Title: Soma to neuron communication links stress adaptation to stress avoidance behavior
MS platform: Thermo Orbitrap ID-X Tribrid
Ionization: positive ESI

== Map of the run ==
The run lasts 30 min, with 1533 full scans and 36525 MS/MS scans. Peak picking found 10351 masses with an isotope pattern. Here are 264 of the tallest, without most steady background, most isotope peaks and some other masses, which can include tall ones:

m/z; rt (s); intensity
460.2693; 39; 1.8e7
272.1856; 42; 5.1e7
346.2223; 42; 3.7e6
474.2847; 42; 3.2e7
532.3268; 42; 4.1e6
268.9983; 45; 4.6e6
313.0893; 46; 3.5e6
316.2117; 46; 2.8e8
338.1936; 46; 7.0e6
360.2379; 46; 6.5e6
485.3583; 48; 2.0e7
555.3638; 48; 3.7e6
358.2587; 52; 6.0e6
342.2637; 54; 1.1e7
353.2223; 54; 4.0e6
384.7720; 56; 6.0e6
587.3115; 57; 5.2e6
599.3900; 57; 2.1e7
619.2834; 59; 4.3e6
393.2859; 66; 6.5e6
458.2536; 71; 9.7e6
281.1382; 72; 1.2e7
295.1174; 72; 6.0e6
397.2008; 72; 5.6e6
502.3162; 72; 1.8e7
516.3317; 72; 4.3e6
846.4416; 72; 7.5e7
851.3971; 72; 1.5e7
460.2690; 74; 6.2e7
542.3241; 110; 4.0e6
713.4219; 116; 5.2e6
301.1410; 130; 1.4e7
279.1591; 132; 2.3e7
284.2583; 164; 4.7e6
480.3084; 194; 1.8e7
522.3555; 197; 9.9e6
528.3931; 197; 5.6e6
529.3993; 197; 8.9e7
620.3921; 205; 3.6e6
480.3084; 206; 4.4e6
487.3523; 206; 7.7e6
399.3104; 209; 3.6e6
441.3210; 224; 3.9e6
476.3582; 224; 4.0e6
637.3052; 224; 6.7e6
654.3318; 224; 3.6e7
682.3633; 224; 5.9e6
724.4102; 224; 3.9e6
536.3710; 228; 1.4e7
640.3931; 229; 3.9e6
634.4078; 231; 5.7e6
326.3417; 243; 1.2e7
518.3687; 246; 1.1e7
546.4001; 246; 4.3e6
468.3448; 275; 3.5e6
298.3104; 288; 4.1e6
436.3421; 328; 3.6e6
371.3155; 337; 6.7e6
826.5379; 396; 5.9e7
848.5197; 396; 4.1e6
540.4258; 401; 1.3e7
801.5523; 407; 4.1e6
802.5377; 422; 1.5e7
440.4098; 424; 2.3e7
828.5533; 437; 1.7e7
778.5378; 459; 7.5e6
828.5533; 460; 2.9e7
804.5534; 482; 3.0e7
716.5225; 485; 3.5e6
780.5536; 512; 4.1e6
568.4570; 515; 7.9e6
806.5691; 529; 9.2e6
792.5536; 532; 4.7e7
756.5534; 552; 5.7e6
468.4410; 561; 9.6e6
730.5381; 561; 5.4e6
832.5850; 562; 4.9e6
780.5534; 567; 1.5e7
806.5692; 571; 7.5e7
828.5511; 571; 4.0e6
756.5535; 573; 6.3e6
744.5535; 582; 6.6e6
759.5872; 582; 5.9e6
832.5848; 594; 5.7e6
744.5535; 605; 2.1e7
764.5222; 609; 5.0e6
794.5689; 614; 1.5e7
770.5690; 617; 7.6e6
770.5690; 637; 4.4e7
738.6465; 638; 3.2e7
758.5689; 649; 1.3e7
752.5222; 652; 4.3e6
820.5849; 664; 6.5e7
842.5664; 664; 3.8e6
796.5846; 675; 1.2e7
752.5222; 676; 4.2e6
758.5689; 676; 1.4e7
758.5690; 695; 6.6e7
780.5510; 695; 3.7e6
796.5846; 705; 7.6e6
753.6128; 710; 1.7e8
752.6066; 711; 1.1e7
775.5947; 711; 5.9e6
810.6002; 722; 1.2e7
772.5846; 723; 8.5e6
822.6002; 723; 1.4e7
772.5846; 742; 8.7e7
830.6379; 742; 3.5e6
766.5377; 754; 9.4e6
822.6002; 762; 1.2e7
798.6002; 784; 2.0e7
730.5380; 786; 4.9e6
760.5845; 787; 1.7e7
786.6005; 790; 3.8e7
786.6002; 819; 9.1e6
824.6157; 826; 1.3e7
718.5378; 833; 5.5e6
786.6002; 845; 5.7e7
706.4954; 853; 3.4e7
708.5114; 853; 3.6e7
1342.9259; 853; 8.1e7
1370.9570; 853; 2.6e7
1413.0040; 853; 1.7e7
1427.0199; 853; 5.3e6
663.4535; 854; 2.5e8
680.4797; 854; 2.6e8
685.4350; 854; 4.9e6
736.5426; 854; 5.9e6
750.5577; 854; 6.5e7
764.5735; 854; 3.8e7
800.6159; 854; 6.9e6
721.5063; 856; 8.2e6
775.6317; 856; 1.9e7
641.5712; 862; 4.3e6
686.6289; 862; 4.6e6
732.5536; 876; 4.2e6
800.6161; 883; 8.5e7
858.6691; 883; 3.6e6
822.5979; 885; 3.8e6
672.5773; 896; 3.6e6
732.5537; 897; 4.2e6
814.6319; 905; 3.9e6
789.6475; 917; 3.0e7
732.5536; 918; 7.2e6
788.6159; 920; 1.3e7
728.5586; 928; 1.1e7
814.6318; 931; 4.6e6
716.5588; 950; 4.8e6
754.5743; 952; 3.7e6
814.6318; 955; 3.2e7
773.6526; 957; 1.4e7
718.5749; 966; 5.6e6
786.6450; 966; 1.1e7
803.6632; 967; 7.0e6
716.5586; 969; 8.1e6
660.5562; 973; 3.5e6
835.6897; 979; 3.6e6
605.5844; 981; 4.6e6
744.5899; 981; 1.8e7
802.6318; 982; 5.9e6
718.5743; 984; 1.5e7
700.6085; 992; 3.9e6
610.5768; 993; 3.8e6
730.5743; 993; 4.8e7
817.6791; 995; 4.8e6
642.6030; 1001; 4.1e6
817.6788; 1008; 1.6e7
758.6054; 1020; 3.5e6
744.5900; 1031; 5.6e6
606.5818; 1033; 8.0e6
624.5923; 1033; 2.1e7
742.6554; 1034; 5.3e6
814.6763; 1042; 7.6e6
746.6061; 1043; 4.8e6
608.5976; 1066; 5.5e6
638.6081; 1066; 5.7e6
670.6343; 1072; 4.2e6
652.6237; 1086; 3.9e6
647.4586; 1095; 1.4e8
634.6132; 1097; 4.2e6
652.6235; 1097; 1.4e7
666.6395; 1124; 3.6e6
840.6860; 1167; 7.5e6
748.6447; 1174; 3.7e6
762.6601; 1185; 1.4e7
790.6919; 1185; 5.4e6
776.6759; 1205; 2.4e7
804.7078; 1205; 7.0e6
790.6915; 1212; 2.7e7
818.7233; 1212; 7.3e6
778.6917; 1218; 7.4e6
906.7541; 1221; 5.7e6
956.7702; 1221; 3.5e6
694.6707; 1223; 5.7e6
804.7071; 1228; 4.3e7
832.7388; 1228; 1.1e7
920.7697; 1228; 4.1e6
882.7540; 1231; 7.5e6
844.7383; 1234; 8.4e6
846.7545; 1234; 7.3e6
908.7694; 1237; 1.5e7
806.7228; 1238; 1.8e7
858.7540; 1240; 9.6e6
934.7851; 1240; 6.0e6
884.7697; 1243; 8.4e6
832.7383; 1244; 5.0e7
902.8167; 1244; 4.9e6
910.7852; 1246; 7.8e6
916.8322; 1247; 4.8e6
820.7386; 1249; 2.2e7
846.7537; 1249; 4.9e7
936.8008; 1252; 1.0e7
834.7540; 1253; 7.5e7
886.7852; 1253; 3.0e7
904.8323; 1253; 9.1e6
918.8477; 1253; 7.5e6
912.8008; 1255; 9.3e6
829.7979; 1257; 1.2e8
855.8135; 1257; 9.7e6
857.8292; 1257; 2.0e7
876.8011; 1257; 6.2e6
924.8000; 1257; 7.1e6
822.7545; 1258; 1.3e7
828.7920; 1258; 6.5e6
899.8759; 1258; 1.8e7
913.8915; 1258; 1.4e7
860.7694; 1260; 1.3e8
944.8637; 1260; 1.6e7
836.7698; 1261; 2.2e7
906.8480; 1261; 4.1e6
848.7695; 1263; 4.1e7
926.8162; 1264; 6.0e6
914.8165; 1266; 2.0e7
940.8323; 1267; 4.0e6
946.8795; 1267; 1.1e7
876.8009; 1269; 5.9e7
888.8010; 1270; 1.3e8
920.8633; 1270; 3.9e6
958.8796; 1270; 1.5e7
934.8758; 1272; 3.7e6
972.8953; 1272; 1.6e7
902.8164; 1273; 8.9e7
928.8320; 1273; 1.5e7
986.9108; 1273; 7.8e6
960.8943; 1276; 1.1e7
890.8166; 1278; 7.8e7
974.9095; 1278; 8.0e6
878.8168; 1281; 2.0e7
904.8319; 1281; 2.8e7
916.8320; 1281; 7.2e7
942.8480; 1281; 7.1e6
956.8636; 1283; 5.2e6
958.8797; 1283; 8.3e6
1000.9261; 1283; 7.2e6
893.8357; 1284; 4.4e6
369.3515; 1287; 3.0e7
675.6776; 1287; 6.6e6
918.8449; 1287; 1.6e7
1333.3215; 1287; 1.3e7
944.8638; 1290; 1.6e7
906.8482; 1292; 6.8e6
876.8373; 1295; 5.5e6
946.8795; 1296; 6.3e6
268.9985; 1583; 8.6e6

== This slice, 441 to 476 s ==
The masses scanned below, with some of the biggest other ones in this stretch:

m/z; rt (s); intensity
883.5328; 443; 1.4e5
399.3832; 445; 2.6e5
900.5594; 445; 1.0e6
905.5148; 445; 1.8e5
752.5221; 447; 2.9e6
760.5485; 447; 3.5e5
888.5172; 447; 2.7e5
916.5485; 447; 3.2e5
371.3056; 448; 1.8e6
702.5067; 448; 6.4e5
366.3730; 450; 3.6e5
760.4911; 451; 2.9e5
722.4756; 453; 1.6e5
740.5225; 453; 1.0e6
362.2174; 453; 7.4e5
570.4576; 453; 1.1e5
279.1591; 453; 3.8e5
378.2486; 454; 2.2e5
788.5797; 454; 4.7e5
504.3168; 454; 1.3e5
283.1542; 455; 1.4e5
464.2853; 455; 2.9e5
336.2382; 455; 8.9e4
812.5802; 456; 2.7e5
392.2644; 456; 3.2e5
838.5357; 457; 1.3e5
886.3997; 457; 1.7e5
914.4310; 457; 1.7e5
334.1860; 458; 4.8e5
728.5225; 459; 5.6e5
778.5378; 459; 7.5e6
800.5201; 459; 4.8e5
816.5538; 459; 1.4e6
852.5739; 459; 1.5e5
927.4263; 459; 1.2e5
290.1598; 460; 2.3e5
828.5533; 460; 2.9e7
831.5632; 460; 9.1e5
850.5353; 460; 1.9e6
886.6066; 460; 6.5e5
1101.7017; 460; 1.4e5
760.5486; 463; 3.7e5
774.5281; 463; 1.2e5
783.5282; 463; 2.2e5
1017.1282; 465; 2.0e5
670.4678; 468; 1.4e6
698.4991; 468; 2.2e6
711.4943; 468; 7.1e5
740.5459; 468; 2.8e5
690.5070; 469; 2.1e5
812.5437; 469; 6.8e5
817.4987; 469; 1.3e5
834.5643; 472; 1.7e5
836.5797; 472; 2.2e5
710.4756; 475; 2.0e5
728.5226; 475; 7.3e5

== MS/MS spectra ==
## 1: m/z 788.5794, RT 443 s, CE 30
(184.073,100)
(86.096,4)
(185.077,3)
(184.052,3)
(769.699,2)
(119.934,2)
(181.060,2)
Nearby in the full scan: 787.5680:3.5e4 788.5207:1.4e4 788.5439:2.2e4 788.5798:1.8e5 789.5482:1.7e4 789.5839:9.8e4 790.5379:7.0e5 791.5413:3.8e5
Best ion formula, uncertain: C43H83NO9P+.
Assigned peaks: 184.073 = C5H15NO4P+

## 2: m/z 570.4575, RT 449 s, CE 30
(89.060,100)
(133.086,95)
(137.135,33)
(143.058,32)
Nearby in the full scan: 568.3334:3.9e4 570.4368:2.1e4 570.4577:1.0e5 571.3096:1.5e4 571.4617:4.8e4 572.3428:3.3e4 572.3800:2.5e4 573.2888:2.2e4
The ion is C29H64NO9+. This scan alone may not settle the call.
Assigned peaks: 89.060 = C4H9O2+; 133.086 = C6H13O3+

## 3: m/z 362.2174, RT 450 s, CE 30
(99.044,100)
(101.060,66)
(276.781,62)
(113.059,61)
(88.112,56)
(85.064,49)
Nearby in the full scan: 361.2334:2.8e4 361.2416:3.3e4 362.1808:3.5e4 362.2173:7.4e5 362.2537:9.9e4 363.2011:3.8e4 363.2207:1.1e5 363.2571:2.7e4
Best ion formula, uncertain: C17H32NO7+. This scan alone may not settle the call.
Assigned peaks: 85.064 = C5H9O+; 88.112 = C5H14N+; 99.044 = C5H7O2+; 101.060 = C5H9O2+; 113.059 = C6H9O2+

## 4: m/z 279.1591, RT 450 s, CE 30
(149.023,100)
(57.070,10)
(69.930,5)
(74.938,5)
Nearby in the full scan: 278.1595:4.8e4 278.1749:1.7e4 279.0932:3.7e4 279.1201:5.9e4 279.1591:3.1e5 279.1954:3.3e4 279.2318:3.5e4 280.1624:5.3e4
C16H23O4+; most likely C16H22O4 as [M+H]+. No structure assigned.
Assigned peaks: 57.070 = C4H9+; 149.023 = C8H5O3+

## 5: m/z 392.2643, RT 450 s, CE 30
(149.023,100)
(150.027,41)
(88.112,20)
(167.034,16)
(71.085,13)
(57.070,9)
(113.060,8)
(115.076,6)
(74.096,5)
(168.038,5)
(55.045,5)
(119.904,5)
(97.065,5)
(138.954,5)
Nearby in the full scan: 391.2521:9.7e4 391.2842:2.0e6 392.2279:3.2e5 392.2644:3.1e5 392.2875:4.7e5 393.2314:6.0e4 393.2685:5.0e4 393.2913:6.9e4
Best ion formula, uncertain: C19H38NO7+. This ion alone may not settle the call. The spectrum may be mixed.
Assigned peaks: 57.070 = C4H9+; 71.085 = C5H11+; 74.096 = C4H12N+; 88.112 = C5H14N+; 97.065 = C6H9O+; 113.060 = C6H9O2+; 115.076 = C6H11O2+; 149.023 = C8H5O3+; 167.034 = C8H7O4+

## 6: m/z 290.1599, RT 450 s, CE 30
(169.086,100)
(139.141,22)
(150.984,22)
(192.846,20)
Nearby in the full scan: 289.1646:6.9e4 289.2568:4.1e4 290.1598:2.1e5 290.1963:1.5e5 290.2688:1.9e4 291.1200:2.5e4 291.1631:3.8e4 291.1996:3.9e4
The ion is C13H24NO6+. This scan alone may not settle the call.
Assigned peaks: 169.086 = C9H13O3+

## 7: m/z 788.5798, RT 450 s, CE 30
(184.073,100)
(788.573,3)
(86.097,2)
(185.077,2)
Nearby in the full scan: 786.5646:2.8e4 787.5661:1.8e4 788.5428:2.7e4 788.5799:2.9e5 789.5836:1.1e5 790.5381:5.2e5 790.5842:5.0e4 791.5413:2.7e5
Probably PS O-37:2, C43H82NO9P, as [M+H]+.
Assigned peaks: 184.073 = C5H15NO4P+; 788.573 = C43H83NO9P+ precursor

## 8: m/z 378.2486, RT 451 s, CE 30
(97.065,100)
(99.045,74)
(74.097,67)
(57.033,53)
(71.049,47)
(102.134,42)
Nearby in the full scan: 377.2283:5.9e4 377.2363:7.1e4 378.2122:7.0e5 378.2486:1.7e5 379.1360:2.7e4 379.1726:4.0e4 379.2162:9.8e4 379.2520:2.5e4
Best ion formula, uncertain: C18H36NO7+. The spectrum may be mixed.
Assigned peaks: 57.033 = C3H5O+; 71.049 = C4H7O+; 97.065 = C6H9O+; 99.045 = C5H7O2+

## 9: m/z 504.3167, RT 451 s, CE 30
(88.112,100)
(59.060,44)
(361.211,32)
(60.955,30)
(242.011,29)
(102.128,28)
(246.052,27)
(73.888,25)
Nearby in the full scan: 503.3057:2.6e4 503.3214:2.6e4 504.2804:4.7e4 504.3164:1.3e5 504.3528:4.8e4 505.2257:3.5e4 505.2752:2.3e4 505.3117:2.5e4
Low-mass fragments fit 102.128 C6H16N+, 88.112 C5H14N+, 59.060 C2H7N2+.

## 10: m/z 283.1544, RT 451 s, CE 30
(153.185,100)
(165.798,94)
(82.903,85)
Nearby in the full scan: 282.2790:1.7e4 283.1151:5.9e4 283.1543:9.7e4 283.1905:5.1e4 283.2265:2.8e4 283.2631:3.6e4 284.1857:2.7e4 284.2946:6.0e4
Best ion formula, uncertain: C15H23O5+. This scan alone may not settle the call. Some main peaks are unassigned, so the spectrum may be mixed. The spectrum may be mixed.

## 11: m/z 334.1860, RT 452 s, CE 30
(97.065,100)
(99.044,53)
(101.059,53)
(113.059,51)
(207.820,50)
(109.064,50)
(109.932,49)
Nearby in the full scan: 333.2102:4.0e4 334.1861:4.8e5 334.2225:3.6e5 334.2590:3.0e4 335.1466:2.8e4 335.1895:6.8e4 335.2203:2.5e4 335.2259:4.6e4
Best ion formula, uncertain: C15H28NO7+. This scan alone may not settle the call.
Assigned peaks: 97.065 = C6H9O+; 99.044 = C5H7O2+; 101.059 = C5H9O2+; 109.064 = C7H9O+; 113.059 = C6H9O2+

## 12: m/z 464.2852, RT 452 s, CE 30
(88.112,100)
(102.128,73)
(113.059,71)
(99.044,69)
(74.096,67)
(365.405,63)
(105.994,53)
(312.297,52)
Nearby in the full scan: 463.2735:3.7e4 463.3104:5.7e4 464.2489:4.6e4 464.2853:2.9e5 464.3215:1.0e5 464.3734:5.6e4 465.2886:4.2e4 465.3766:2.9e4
Best ion formula, uncertain: C22H42NO9+. This ion alone may not settle the call.
Assigned peaks: 74.096 = C4H12N+; 88.112 = C5H14N+; 99.044 = C5H7O2+; 102.128 = C6H16N+; 113.059 = C6H9O2+

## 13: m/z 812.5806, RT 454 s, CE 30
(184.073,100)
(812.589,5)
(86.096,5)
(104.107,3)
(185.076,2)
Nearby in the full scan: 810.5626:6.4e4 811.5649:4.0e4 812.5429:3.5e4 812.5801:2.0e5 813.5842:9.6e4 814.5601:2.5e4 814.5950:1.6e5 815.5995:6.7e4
Best ion formula, uncertain: C45H83NO9P+.
Assigned peaks: 86.096 = C5H12N+; 184.073 = C5H15NO4P+

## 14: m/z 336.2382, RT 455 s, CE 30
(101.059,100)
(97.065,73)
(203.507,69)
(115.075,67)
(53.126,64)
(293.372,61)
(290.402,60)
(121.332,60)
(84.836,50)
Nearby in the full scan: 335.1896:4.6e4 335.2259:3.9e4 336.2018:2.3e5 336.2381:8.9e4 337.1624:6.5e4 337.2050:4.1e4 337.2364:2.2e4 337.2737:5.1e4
The ion is C16H34NO6+. Some main peaks are unassigned, so the spectrum may be mixed. The spectrum may be mixed.

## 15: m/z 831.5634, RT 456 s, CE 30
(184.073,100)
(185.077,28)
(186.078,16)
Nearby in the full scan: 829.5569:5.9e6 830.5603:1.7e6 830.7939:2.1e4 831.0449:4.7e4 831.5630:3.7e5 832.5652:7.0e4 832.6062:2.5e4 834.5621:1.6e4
Best ion formula, uncertain: C47H80N2O8P+. This ion alone may not settle the call.
Assigned peaks: 184.073 = C5H15NO4P+

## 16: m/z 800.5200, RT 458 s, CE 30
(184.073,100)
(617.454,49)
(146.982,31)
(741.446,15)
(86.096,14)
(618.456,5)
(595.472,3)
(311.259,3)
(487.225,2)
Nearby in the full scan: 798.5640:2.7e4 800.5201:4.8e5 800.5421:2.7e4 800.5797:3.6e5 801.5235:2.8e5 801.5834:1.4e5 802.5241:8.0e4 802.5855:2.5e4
The ion is C44H76NNaO8P+.
Assigned peaks: 86.096 = C5H12N+; 146.982 = C2H5NaO4P+; 741.446 = C41H67NaO8P+

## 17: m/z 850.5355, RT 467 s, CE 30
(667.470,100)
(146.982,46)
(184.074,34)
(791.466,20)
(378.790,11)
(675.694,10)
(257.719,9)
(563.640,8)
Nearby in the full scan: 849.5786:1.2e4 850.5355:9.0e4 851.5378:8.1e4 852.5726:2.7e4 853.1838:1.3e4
C48H78NNaO8P+; most likely C48H78NO8P as [M+Na]+. No structure assigned.
Assigned peaks: 146.982 = C2H5NaO4P+

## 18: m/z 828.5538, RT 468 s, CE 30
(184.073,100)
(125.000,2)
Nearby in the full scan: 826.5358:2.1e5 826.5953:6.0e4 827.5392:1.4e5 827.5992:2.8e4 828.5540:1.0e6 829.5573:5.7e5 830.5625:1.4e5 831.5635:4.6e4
Appears at about the same time as scan 17, and together they fit one molecule, C48H78NO8P, as [M+Na]+ there and [M+H]+ here. So this ion is probably C48H79NO8P+.
Assigned peaks: 184.073 = C5H15NO4P+

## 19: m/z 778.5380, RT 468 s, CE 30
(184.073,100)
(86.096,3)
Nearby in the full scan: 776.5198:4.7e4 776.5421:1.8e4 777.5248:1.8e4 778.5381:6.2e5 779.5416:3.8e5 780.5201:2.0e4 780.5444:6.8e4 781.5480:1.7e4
C44H77NO8P+; most likely C44H76NO8P as [M+H]+. No structure assigned. Class: Glycerophospholipids.
Assigned peaks: 184.073 = C5H15NO4P+

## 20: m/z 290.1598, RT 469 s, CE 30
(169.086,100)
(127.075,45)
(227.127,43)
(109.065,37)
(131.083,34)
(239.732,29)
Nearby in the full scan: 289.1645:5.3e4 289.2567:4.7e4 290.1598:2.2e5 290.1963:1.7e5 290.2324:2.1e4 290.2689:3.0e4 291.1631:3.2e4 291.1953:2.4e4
C13H24NO6+; most likely C13H20O6 as [M+NH4]+. No structure assigned.
Assigned peaks: 109.065 = C7H9O+; 127.075 = C7H11O2+; 169.086 = C9H13O3+; 227.127 = C12H19O4+

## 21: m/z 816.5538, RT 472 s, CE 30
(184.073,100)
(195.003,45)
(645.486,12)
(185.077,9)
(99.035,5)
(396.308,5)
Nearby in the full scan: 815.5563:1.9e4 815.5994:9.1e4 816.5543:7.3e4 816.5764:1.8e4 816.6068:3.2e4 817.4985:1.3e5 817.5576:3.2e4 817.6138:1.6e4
Best ion formula, uncertain: C47H79NO8P+.
Assigned peaks: 184.073 = C5H15NO4P+; 645.486 = C43H65O4+

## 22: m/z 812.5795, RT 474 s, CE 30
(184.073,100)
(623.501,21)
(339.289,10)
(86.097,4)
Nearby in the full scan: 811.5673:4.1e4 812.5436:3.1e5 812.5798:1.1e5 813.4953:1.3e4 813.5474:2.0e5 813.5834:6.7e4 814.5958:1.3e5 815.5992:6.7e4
Best ion formula, uncertain: C45H83NO9P+. The spectrum may be mixed.
Assigned peaks: 86.097 = C5H12N+; 184.073 = C5H15NO4P+; 339.289 = C21H39O3+; 623.501 = C34H72O7P+

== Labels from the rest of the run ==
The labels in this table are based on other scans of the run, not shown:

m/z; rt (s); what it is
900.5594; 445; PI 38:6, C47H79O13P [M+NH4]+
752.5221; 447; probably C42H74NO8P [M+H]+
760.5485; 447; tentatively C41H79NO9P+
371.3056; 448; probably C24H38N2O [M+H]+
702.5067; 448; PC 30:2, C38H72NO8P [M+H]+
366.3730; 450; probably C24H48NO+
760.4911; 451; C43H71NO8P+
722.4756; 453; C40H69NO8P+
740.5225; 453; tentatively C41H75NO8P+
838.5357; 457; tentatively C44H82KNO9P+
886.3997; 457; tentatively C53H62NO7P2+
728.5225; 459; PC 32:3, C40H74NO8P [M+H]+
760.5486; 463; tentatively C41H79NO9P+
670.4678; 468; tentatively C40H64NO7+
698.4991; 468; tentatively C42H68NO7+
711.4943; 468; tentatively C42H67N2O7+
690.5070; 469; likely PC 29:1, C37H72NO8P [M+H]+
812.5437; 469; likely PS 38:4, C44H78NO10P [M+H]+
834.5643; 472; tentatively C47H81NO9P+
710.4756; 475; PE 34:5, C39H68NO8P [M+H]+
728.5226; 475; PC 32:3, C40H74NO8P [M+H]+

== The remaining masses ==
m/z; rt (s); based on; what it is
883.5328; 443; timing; probably [M+H]+ of the molecule that gives 900.5594 (PI 38:6)
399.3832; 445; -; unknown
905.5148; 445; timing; probably [M+Na]+ of the molecule that gives 900.5594 (PI 38:6)
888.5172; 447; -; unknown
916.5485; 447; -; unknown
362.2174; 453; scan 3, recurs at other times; tentatively C17H32NO7+ (perhaps background, or a peak's tail)
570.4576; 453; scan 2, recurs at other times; probably C29H64NO9+ (perhaps background, or a peak's tail)
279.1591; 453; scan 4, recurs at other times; probably C16H22O4 [M+H]+ (perhaps background, or a peak's tail)
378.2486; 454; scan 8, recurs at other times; tentatively C18H36NO7+ (the spectrum may be mixed) (perhaps background, or a peak's tail)
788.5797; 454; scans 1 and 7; likely PS O-37:2, C43H82NO9P [M+H]+
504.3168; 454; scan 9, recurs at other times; unknown (perhaps background, or a peak's tail)
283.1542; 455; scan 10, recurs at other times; tentatively C15H23O5+ (the spectrum may be mixed) (perhaps background, or a peak's tail)
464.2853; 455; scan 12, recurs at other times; tentatively C22H42NO9+ (perhaps background, or a peak's tail)
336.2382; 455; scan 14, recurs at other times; probably C16H34NO6+ (the spectrum may be mixed) (perhaps background, or a peak's tail)
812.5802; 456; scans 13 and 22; tentatively C45H83NO9P+
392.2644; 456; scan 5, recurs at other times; tentatively C19H38NO7+ (the spectrum may be mixed) (perhaps background, or a peak's tail)
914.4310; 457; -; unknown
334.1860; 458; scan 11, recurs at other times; tentatively C15H28NO7+ (perhaps background, or a peak's tail)
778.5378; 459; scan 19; probably C44H76NO8P [M+H]+
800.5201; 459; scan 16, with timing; probably [M+Na]+ of the molecule that gives 778.5378 (C44H76NO8P)
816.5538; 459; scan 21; tentatively C47H79NO8P+
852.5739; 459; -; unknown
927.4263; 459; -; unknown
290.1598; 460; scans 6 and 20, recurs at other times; probably C13H20O6 [M+NH4]+ (perhaps background, or a peak's tail)
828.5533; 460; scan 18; probably C48H78NO8P [M+H]+
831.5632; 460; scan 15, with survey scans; probably an isotope peak of 828.5533, and not the ion that its scan alone suggests
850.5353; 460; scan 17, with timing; probably [M+Na]+ of the molecule that gives 828.5533 (C48H78NO8P)
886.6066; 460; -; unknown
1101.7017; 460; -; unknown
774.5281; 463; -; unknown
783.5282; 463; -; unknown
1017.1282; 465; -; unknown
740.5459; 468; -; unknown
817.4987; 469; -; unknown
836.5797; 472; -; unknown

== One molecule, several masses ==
- At 445 s, 3 masses probably come from one molecule, PI 38:6 (C47H79O13P): 900.5594 [M+NH4]+, 883.5328 [M+H]+ and 905.5148 [M+Na]+.
- At 459 s, 2 masses probably come from one molecule, C44H76NO8P: 778.5378 [M+H]+ and 800.5201 [M+Na]+.
- At 460 s, 2 masses probably come from one molecule, C48H78NO8P: 828.5533 [M+H]+ and 850.5353 [M+Na]+.